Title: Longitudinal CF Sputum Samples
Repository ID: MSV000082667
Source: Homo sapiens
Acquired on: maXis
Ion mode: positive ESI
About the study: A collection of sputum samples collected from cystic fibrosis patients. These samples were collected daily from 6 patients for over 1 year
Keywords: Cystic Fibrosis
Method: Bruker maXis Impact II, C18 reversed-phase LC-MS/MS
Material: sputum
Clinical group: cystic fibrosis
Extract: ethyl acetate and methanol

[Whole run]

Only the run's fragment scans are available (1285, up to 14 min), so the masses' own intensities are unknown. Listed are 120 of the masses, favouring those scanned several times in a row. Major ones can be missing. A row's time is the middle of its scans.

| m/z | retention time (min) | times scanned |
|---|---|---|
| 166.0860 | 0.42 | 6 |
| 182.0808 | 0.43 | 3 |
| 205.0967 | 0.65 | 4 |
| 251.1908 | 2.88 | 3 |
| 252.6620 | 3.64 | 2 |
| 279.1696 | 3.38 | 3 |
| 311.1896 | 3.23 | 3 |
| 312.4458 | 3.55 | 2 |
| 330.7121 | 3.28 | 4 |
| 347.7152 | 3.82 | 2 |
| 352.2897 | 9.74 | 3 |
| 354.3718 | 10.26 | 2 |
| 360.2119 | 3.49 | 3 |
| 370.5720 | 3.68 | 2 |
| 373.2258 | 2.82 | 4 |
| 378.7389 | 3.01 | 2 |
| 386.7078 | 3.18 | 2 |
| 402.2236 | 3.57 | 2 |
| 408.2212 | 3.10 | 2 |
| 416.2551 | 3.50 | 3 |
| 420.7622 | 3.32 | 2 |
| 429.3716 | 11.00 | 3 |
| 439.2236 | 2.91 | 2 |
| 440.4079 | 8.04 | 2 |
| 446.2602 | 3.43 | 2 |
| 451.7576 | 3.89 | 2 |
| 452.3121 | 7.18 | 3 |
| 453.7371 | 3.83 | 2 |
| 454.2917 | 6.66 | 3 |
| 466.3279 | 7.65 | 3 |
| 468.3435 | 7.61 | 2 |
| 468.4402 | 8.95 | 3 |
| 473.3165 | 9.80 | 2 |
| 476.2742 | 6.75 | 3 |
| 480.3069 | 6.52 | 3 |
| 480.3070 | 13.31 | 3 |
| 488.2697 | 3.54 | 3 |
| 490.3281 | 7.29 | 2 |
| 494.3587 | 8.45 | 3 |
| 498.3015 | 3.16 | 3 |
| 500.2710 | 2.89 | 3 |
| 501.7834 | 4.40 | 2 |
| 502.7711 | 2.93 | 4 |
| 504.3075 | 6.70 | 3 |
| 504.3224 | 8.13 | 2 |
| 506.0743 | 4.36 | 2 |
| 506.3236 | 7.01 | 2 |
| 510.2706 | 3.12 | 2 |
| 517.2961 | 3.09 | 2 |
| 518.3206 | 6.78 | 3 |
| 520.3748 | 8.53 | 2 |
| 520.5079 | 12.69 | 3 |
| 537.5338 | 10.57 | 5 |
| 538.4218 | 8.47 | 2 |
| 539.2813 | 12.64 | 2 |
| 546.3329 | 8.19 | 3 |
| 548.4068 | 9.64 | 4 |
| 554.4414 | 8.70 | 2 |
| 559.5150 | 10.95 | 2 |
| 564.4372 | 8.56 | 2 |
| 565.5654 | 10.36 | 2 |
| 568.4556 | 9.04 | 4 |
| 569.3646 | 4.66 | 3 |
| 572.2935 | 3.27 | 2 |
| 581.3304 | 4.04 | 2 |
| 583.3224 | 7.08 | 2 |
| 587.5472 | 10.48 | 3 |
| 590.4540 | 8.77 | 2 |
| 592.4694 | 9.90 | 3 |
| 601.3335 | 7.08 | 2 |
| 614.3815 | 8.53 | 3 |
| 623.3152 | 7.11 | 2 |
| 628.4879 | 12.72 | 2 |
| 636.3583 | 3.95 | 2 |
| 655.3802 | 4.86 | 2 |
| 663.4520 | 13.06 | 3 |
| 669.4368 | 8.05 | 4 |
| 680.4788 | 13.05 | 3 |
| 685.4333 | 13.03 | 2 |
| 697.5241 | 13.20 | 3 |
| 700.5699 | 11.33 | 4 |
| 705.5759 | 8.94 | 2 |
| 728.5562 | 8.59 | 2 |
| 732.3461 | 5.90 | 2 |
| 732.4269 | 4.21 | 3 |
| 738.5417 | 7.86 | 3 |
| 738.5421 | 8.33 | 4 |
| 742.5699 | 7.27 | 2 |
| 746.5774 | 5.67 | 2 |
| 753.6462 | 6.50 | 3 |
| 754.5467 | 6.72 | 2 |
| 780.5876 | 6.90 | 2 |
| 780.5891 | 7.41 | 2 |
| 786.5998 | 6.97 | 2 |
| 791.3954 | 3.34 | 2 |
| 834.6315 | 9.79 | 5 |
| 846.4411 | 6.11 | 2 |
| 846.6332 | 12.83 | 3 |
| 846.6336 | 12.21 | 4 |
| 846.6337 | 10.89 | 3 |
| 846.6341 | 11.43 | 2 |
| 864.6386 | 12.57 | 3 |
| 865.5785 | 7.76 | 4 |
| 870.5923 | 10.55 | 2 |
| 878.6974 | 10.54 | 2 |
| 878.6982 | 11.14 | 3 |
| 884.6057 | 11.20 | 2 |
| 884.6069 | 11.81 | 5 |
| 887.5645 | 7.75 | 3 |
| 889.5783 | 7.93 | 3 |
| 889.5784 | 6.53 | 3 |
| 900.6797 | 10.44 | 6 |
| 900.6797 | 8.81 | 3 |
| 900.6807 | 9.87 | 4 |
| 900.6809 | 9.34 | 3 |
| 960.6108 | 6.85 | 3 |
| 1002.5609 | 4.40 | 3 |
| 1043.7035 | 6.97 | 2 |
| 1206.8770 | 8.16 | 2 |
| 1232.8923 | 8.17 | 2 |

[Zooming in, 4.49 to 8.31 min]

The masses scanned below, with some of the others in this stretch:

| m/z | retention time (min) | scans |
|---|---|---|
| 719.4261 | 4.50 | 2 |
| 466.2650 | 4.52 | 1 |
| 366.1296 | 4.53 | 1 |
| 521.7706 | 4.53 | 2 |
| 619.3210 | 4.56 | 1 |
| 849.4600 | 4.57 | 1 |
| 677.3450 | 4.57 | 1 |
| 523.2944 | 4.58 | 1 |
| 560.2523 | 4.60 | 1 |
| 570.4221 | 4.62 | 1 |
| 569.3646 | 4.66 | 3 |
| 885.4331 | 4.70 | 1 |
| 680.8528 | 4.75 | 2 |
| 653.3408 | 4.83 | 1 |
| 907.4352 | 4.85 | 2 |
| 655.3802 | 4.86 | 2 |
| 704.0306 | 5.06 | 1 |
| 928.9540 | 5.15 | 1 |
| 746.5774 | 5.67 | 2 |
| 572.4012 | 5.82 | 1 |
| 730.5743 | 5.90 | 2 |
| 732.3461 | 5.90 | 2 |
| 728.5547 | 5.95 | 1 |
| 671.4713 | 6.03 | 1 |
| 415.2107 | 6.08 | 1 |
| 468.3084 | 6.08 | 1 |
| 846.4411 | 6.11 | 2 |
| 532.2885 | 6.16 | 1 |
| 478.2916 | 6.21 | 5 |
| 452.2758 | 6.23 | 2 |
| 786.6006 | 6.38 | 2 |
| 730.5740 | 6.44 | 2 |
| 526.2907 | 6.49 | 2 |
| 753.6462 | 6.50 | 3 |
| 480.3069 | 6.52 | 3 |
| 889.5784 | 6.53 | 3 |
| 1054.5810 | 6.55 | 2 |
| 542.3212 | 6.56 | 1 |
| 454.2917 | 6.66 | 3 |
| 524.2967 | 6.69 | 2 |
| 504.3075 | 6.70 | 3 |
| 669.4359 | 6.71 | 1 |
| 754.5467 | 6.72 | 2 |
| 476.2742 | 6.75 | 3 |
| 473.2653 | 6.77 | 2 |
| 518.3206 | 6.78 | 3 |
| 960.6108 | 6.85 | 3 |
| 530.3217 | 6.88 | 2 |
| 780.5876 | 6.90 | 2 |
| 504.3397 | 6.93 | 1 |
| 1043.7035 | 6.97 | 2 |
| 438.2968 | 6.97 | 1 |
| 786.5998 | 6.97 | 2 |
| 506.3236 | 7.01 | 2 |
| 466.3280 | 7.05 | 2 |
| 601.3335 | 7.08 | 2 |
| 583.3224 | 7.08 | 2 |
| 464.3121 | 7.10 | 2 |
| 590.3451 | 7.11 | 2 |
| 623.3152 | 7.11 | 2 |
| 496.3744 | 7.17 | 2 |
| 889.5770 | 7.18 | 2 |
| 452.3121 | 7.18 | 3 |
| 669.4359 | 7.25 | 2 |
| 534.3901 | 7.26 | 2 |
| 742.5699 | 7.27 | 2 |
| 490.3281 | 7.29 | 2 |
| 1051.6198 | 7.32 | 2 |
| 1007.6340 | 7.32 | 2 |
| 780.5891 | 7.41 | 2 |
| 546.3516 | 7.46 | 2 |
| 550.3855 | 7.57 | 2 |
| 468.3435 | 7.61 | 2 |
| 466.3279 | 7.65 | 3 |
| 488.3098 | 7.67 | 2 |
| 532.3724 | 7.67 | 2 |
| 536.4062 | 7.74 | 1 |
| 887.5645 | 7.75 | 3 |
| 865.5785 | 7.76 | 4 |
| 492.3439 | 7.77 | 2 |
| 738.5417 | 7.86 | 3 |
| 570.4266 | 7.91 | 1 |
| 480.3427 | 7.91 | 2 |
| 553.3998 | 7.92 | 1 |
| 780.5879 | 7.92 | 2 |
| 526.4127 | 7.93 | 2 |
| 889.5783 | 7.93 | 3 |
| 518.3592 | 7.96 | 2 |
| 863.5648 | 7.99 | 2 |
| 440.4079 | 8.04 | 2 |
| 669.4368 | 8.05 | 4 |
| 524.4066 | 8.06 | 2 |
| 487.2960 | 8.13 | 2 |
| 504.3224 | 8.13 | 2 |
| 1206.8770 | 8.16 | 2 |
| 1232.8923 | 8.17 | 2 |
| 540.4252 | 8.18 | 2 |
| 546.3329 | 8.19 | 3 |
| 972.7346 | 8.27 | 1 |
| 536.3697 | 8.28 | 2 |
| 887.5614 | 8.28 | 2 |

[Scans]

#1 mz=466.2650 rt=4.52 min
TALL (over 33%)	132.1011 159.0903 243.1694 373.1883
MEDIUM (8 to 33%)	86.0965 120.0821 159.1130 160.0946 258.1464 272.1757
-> Low-mass fragments fit 86.0965 C5H12N+. Possible markers: 86.0965 (leucine or isoleucine immonium).

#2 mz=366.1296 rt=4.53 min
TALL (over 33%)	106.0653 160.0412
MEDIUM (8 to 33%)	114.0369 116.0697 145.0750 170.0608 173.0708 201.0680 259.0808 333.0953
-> Low-mass fragments fit 145.0750 C9H9N2+, 116.0697 C5H10NO2+, 106.0653 C7H8N+.

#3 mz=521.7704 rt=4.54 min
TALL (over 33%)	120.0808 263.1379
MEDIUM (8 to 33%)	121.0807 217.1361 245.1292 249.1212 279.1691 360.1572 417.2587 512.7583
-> Low-mass fragments fit 120.0808 C8H10N+. Possible markers: 120.0808 (phenylalanine immonium).

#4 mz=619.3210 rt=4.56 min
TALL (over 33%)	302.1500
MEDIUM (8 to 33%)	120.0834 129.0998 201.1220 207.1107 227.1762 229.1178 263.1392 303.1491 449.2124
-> Unassigned.

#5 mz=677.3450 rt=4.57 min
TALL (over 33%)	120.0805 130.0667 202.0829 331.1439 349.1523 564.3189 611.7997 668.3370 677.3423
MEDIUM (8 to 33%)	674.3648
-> Low-mass fragments fit 120.0805 C8H10N+. Possible markers: 120.0805 (phenylalanine immonium).

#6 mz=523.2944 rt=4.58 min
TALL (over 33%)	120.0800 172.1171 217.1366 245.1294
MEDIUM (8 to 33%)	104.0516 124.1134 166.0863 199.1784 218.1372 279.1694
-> Likely formula C26H42N4O5S ([M+H]+, ion C26H43N4O5S+). This scan alone may not settle the call.
Annotated peaks:
- 279.1694 C15H23N2O3+
- 217.1366 C10H21N2OS+
- 166.0863 C9H12NO2+
- 120.0800 C8H10N+

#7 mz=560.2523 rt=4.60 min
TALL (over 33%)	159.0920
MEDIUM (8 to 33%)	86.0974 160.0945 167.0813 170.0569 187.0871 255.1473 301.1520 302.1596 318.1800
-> Best ion formula, uncertain: C27H38N5O6S+.
Annotated peaks:
- 318.1800 C17H24N3O3+
- 301.1520 C9H25N4O5S+
- 170.0569 C8H10O4+•
- 167.0813 C8H11N2O2+
- 159.0920 C10H11N2+

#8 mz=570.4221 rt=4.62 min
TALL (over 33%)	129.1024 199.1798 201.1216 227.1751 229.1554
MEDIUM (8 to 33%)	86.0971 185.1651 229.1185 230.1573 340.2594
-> Best ion formula, uncertain: C29H56N5O6+. This scan alone may not settle the call.
Annotated peaks:
- 340.2594 C18H34N3O3+
- 229.1185 C10H17N2O4+
- 227.1751 C12H23N2O2+
- 199.1798 C11H23N2O+
- 185.1651 C10H21N2O+
- 129.1024 C6H13N2O+
- 86.0971 C5H12N+
Possible structures for C29H55N5O6 [M+H]+ (probability):
- CC(C)CC(N)C(=O)NC(C(=O)NC(CC(C)C)C(=O)NC(CC(C)C)C(=O)NC(CC(C)C)C(=O)O)C(C)C (9%)
- CCC(C)C(N)C(=O)NC(C(=O)NC(C(=O)NC(C(=O)NC(C(=O)O)C(C)C)C(C)CC)C(C)CC)C(C)CC (5%)
- CCC(C)C(N)C(=O)NC(C(=O)NC(C(=O)NC(C(=O)NC(C(=O)O)C(C)CC)C(C)CC)C(C)CC)C(C)C (4%)
- CCC(C)C(NC(=O)C(N)CC(C)C)C(=O)NC(C(=O)NC(C(=O)NC(C(=O)O)C(C)C)C(C)CC)C(C)CC (in silico) (3%)
- something else (79%)

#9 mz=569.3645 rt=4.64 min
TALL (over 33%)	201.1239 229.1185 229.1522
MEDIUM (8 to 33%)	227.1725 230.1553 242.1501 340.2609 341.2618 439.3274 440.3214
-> Best ion formula, uncertain: C27H49N6O7+. This scan alone may not settle the call.
Annotated peaks:
- 440.3214 C22H42N5O4+
- 439.3274 C23H43N4O4+
- 242.1501 C11H20N3O3+

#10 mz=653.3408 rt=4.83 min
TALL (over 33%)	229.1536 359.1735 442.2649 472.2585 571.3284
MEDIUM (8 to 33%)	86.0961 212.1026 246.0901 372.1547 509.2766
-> Low-mass fragments fit 86.0961 C5H12N+. Possible markers: 86.0961 (leucine or isoleucine immonium).

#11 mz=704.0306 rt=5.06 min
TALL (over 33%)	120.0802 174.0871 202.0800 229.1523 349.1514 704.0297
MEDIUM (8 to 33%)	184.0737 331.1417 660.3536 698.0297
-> Low-mass fragments fit 120.0802 C8H10N+. Possible markers: 120.0802 (phenylalanine immonium).

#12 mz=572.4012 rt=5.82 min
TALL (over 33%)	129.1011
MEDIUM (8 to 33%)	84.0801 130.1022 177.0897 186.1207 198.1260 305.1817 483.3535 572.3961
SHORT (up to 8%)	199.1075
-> Best ion formula, uncertain: C28H54N5O7+.
Annotated peaks:
- 572.3961 C28H54N5O7+ (precursor)
- 483.3535 C25H47N4O5+ (loss of C3H7NO2)
- 305.1817 C12H25N4O5+
- 199.1075 C9H15N2O3+
- 177.0897 C11H13O2+
- 129.1011 C6H13N2O+
- 84.0801 C5H10N+

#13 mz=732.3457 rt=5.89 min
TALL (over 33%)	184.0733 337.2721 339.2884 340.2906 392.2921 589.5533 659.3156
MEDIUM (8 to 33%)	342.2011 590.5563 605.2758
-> Unknown.

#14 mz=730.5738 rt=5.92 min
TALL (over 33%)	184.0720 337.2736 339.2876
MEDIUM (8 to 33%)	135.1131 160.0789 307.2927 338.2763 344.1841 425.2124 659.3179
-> Likely formula C41H80NO7P ([M+H]+, ion C41H81NO7P+).
Annotated peaks:
- 339.2876 C21H39O3+
- 337.2736 C21H37O3+
- 184.0720 C5H15NO4P+

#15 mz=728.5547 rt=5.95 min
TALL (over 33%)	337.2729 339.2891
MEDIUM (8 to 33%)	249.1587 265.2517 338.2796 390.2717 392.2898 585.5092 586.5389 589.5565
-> Likely formula C41H78NO7P ([M+H]+, ion C41H79NO7P+). Class: Glycerophospholipids.
Annotated peaks:
- 589.5565 C39H73O3+
- 392.2898 C20H43NO4P+
- 339.2891 C21H39O3+
- 338.2796 C17H41NO3P+
- 337.2729 C21H37O3+
- 265.2517 C18H33O+

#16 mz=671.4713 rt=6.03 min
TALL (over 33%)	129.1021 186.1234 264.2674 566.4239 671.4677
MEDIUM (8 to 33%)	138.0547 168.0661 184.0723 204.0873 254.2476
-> Best ion formula, uncertain: C33H63N6O8+. This scan alone may not settle the call.
Annotated peaks:
- 671.4677 C33H63N6O8+ (precursor)
- 264.2674 C18H34N+
- 254.2476 C16H32NO+
- 204.0873 C9H10N5O+
- 186.1234 C8H16N3O2+
- 138.0547 C7H8NO2+
- 129.1021 C6H13N2O+

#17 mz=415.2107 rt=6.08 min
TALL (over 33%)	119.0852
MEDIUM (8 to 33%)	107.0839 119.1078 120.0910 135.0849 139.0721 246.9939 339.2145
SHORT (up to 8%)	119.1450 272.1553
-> Likely formula C24H30O6 ([M+H]+, ion C24H31O6+).
Annotated peaks:
- 119.0852 C9H11+
Possible structures (probability):
- Dimethyldibenzylidene sorbitol, Cc1ccc(C2OC3COC(c4ccc(C)c(C)c4)OC3C(C(O)CO)O2)cc1C as [M+H]+ (6%)
- Schizandrin, COc1cc2c(c(OC)c1OC)-c1c(cc(OC)c(OC)c1OC)CC(C)(O)C(C)C2 as [M+H-H2O]+ (5%)
- CCc1ccc(C2OC3COC(c4ccc(CC)cc4)OC3C(C(O)CO)O2)cc1 as [M+H]+ (3%)
- something else (86%)

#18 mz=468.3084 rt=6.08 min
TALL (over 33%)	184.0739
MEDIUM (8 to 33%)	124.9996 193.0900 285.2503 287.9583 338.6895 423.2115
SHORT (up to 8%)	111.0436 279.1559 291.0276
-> Best ion formula, uncertain: C22H47NO7P+.

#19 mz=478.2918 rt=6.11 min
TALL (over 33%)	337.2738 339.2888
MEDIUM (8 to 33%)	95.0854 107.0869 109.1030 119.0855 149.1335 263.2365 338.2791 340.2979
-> [M+H]+ of LPE 18:2, C23H44NO7P (rule-based lipid annotation).
Annotated peaks:
- 339.2888 C21H39O3+
- 337.2738 C21H37O3+
- 263.2365 C18H31O+
- 119.0855 C9H11+
- 95.0854 C7H11+

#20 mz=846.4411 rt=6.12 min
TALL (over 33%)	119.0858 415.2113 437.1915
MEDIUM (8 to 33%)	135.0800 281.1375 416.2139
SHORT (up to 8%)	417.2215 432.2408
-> Appears at about the same time as scan 17, and the two masses fit one molecule, C24H30O6, as [M+H]+ there and [2M+NH4]+ here. That would make the ion C48H64NO12+.
Annotated peaks:
- 432.2408 C17H38NO11+
- 417.2215 C31H29O+
- 415.2113 C24H31O6+
- 281.1375 C15H21O5+
- 135.0800 C9H11O+
- 119.0858 C9H11+

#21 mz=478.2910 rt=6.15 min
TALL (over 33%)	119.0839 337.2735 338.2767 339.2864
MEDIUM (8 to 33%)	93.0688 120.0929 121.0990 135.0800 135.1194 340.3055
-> [M+H]+ of LPE 18:2, C23H44NO7P (rule-based lipid annotation).
Annotated peaks:
- 337.2735 C21H37O3+
- 135.0800 C9H11O+
- 93.0688 C7H9+

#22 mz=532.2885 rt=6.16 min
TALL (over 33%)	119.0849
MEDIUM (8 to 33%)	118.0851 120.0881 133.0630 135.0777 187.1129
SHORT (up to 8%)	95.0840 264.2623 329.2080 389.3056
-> Low-mass fragments fit 119.0849 C9H11+.

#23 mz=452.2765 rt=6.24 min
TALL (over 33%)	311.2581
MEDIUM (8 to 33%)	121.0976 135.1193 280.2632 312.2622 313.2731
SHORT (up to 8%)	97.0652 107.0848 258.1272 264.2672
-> Lipid: LPE 16:1 (C21H42NO7P, [M+H]+).
Annotated peaks:
- 313.2731 C19H37O3+
- 311.2581 C19H35O3+
- 280.2632 C18H34NO+
- 264.2672 C18H34N+
- 107.0848 C8H11+
- 97.0652 C6H9O+

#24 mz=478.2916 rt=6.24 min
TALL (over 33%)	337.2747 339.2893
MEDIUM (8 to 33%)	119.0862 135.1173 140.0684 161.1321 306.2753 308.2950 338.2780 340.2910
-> lysophosphatidylethanolamine; LPE 18:2; C23H44NO7P; [M+H]+.
Annotated peaks:
- 339.2893 C21H39O3+
- 308.2950 C20H38NO+
- 161.1321 C12H17+
- 135.1173 C10H15+

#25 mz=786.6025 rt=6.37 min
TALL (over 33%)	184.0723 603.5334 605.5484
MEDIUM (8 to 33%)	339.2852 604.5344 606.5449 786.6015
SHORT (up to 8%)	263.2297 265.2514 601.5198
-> [M+H]+ of PC 36:2, C44H84NO8P (rule-based lipid annotation). Sum composition; the individual chains are not resolved.
Annotated peaks:
- 786.6015 C44H85NO8P+ (precursor)
- 606.5449 C38H72NO4+
- 605.5484 C39H73O4+
- 603.5334 C39H71O4+
- 265.2514 C18H33O+
- 184.0723 C5H15NO4P+

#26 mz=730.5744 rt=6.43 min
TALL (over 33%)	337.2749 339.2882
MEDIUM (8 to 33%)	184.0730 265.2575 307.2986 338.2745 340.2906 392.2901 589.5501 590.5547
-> The ion is C41H81NO7P+.
Annotated peaks:
- 392.2901 C20H43NO4P+
- 339.2882 C21H39O3+
- 337.2749 C24H35N+•
- 307.2986 C21H39O+
- 184.0730 C5H15NO4P+

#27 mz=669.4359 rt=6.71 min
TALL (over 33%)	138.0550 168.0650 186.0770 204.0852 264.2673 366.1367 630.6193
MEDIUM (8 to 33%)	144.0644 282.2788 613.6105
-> Low-mass fragments fit 144.0644 C6H10NO3+, 138.0550 C7H8NO2+.

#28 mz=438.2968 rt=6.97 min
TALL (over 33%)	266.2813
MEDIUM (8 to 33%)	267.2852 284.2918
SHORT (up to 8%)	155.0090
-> Best ion formula, uncertain: C21H45NO6P+. Another ion of the same compound would help confirm this.

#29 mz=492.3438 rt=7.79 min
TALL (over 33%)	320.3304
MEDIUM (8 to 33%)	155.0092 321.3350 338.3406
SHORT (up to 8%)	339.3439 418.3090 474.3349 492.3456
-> Probably LPE O-20:2, C25H50NO6P, as [M+H]+.
Annotated peaks:
- 492.3456 C25H51NO6P+ (precursor)
- 474.3349 C25H49NO5P+ (loss of H2O)
- 418.3090 C22H45NO4P+ (loss of C3H6O2)
- 338.3406 C22H44NO+
- 320.3304 C22H42N+
- 155.0092 C3H8O5P+

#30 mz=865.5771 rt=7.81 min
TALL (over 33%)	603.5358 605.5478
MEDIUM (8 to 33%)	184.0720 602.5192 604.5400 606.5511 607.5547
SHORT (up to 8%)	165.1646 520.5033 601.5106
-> Probably PI 36:1, C45H85O13P, as [M+H]+.
Annotated peaks:
- 605.5478 C39H73O4+
- 604.5400 C39H72O4+•
- 603.5358 C39H71O4+

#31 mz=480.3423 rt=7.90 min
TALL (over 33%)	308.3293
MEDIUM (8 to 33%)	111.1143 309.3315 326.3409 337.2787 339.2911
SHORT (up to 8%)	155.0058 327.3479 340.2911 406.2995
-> Best ion formula, uncertain: C24H51NO6P+. This scan alone may not settle the call.
Annotated peaks:
- 326.3409 C21H44NO+
- 308.3293 C21H42N+

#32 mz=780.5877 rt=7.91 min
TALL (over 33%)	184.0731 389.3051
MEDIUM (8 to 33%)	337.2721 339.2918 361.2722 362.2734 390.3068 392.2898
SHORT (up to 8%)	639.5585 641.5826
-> Best ion formula, uncertain: C45H83NO7P+.
Annotated peaks:
- 641.5826 C43H77O3+
- 392.2898 C20H43NO4P+
- 389.3051 C25H41O3+
- 361.2722 C23H37O3+
- 339.2918 C24H37N+•
- 337.2721 C21H37O3+
- 184.0731 C5H15NO4P+

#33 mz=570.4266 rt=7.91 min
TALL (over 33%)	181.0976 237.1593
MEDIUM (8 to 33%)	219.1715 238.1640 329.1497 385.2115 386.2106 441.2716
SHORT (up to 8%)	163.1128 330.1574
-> Best ion formula, uncertain: C34H56N3O4+. Another ion of the same compound would help confirm this.
Annotated peaks:
- 441.2716 C26H37N2O4+
- 385.2115 C22H29N2O4+
- 329.1497 C18H21N2O4+
- 237.1593 C13H21N2O2+
- 181.0976 C9H13N2O2+

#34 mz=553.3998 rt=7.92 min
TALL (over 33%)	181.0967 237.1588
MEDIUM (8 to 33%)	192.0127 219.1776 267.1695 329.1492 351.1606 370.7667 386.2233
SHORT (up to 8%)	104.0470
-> Likely formula C34H52N2O4 ([M+H]+, ion C34H53N2O4+).
Annotated peaks:
- 329.1492 C18H21N2O4+
- 267.1695 C14H23N2O3+
- 237.1588 C13H21N2O2+
- 181.0967 C9H13N2O2+

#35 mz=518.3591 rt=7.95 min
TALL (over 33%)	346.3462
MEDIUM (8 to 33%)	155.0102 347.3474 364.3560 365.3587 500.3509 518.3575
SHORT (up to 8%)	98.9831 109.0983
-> Likely formula C27H52NO6P ([M+H]+, ion C27H53NO6P+).
Annotated peaks:
- 518.3575 C27H53NO6P+ (precursor)
- 500.3509 C27H51NO5P+ (loss of H2O)
- 364.3560 C24H46NO+
- 346.3462 C24H44N+
- 155.0102 C3H8O5P+
- 98.9831 H4O4P+

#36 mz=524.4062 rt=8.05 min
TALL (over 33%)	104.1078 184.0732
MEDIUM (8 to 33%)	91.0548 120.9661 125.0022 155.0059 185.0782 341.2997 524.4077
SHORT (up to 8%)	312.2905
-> Likely formula C27H58NO6P ([M+H]+, ion C27H59NO6P+).

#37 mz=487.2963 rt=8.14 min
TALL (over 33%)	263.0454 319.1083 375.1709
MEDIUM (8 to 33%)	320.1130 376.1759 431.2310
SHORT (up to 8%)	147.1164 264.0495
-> [M+H]+ of C29H43O4P; best candidate, uncertain: CC(C)(C)c1cc2c(c(C(C)(C)C)c1)OP(=O)(O)Oc1c(cc(C(C)(C)C)cc1C(C)(C)C)C2.
Annotated peaks:
- 375.1709 C21H28O4P+
- 319.1083 C17H20O4P+
- 263.0454 C13H12O4P+
- 147.1164 C11H15+
Possible structures for C29H43O4P [M+H]+ (probability):
- CC(C)(C)c1cc2c(c(C(C)(C)C)c1)OP(=O)(O)Oc1c(cc(C(C)(C)C)cc1C(C)(C)C)C2 (56%)
- something else (44%)

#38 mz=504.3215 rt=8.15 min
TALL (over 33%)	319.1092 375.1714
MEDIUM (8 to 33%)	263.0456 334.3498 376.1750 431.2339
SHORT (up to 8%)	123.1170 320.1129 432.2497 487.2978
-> Comes out with scan 37, and together they fit one molecule, C29H43O4P, as [M+H]+ there and [M+NH4]+ here. So this ion is probably C29H47NO4P+.
Annotated peaks:
- 487.2978 C29H44O4P+ (loss of NH3)
- 431.2339 C25H36O4P+ (loss of C4H11N)
- 375.1714 C21H28O4P+
- 319.1092 C17H20O4P+
- 263.0456 C13H12O4P+
- 123.1170 C9H15+
Possible structures for C29H43O4P [M+NH4]+ (probability):
- CC(C)(C)c1cc2c(c(C(C)(C)C)c1)OP(=O)(O)Oc1c(cc(C(C)(C)C)cc1C(C)(C)C)C2 (48%)
- something else (52%)

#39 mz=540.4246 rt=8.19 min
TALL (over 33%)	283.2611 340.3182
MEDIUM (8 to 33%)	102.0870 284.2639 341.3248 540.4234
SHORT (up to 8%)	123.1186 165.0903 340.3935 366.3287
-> Best ion formula, uncertain: C31H58NO6+. This scan alone may not settle the call.

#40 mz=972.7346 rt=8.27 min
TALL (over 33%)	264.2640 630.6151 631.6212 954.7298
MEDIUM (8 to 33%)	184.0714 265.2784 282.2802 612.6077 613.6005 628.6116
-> Probably Hex2Cer 42:2;O2, C54H101NO13, as [M+H]+.

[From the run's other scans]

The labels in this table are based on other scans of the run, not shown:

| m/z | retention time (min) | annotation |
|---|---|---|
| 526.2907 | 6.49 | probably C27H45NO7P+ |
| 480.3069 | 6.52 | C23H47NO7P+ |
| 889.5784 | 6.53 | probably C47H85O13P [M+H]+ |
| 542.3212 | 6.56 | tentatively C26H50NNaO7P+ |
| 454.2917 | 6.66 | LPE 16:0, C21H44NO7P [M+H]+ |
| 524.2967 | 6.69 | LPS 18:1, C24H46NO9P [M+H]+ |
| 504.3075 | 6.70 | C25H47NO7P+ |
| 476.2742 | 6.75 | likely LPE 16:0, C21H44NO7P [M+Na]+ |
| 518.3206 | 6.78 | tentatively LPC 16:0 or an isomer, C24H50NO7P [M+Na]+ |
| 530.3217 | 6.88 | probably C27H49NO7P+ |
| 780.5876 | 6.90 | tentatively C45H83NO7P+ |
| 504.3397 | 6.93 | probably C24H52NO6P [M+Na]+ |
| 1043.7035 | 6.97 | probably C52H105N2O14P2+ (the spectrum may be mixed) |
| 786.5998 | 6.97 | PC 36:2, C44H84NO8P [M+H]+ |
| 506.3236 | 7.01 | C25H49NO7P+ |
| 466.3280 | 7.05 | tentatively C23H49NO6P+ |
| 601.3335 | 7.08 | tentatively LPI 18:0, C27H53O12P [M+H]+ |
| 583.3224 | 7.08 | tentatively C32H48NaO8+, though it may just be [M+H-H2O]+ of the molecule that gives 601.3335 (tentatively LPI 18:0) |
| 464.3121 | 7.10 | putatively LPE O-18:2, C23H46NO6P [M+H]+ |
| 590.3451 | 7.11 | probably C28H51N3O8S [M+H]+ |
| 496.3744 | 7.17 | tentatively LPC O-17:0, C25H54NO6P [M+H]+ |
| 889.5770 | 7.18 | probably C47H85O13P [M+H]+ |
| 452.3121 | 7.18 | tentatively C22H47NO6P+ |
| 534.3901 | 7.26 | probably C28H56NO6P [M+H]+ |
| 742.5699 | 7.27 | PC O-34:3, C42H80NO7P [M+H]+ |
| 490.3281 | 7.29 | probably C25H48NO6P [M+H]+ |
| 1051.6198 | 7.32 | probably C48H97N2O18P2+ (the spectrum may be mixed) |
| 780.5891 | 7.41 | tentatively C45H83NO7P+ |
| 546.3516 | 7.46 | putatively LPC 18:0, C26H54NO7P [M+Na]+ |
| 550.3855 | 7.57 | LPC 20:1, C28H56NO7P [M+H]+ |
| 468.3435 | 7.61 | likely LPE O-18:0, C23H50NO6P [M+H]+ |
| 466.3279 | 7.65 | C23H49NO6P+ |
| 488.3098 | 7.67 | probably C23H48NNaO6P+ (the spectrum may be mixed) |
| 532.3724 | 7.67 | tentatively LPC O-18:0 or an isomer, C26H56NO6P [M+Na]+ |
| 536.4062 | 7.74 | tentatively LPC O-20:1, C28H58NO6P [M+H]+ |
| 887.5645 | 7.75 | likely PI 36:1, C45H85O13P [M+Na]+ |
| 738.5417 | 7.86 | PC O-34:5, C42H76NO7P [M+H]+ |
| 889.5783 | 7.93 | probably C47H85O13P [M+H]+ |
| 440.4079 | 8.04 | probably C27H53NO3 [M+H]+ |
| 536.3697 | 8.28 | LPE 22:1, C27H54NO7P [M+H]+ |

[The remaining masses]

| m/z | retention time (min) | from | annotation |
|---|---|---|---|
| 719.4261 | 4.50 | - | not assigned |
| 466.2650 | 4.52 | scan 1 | not assigned |
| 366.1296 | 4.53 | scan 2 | not assigned |
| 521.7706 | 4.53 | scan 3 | not assigned |
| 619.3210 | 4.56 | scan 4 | not assigned |
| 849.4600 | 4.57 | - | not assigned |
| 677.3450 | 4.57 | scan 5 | not assigned |
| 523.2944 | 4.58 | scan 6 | probably C26H42N4O5S [M+H]+ |
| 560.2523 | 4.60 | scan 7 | tentatively C27H38N5O6S+ |
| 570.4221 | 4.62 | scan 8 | tentatively C29H56N5O6+ |
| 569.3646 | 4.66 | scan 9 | tentatively C27H49N6O7+ |
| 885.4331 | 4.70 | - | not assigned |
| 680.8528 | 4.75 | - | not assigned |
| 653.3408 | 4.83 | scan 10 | not assigned |
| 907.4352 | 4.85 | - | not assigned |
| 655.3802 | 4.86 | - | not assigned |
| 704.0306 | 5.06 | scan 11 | not assigned |
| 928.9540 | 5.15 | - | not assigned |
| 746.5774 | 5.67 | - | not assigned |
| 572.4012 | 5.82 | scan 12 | tentatively C28H54N5O7+ |
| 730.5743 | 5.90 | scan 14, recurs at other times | probably C41H80NO7P [M+H]+ (perhaps background, or a peak's tail) |
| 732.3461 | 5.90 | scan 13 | not assigned |
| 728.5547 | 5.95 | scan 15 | probably C41H78NO7P [M+H]+ |
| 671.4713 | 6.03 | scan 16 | tentatively C33H63N6O8+ |
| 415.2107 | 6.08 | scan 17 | probably C24H30O6 [M+H]+ |
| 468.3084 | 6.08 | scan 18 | tentatively C22H47NO7P+ |
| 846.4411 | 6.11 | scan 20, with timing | probably [2M+NH4]+ of the molecule that gives 415.2107 (C24H30O6) |
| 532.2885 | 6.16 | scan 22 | not assigned |
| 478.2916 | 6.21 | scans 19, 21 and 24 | LPE 18:2, C23H44NO7P [M+H]+ |
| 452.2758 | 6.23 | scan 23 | LPE 16:1, C21H42NO7P [M+H]+ |
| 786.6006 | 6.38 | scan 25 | PC 36:2, C44H84NO8P [M+H]+ |
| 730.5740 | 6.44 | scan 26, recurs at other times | C41H81NO7P+ (perhaps background, or a peak's tail) |
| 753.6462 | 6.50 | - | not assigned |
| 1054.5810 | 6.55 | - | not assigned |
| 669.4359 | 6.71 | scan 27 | not assigned |
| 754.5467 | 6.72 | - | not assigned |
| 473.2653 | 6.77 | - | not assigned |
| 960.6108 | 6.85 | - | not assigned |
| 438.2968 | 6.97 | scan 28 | tentatively C21H45NO6P+ |
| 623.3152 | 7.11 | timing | probably [M+Na]+ of the molecule that gives 601.3335 (tentatively LPI 18:0) |
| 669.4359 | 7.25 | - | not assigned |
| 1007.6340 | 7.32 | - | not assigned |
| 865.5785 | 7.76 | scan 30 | likely PI 36:1, C45H85O13P [M+H]+ |
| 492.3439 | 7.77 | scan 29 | likely LPE O-20:2, C25H50NO6P [M+H]+ |
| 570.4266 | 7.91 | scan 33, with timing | probably [M+NH4]+ of the molecule that gives 553.3998 (C34H52N2O4) |
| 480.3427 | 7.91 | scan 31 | tentatively C24H51NO6P+ |
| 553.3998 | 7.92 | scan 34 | probably C34H52N2O4 [M+H]+ |
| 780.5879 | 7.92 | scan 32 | tentatively C45H83NO7P+ |
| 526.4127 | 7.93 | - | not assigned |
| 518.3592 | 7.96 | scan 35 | probably C27H52NO6P [M+H]+ |
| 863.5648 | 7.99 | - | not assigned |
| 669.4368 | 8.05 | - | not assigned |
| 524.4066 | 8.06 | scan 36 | probably C27H58NO6P [M+H]+ |
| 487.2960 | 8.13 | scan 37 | tentatively CC(C)(C)c1cc2c(c(C(C)(C)C)c1)OP(=O)(O)Oc1c(cc(C(C)(C)C)cc1C(C)(C)C)C2, C29H43O4P [M+H]+, usually a lab contaminant |
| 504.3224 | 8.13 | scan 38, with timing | probably [M+NH4]+ of the molecule that gives 487.2960 (C29H43O4P), usually a lab contaminant |
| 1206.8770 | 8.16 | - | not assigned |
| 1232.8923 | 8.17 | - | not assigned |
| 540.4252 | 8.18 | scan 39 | tentatively C31H58NO6+ |
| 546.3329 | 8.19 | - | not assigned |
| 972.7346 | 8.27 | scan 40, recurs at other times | likely Hex2Cer 42:2;O2, C54H101NO13 [M+H]+ (perhaps background, or a peak's tail) |
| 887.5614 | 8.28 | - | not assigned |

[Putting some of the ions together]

- At 6.08 min, 2 masses probably come from one molecule, C24H30O6: 415.2107 [M+H]+ and 846.4411 [2M+NH4]+.
- At 7.08 min, 2 masses probably come from one molecule, tentatively LPI 18:0 (C27H53O12P): 601.3335 [M+H]+ and 623.3152 [M+Na]+.
- At 7.92 min, 2 masses probably come from one molecule, C34H52N2O4: 553.3998 [M+H]+ and 570.4266 [M+NH4]+.
- At 8.13 min, 2 masses probably come from one molecule, tentatively CC(C)(C)c1cc2c(c(C(C)(C)C)c1)OP(=O)(O)Oc1c(cc(C(C)(C)C)cc1C(C)(C)C)C2 (C29H43O4P), usually a lab contaminant: 487.2960 [M+H]+ and 504.3224 [M+NH4]+.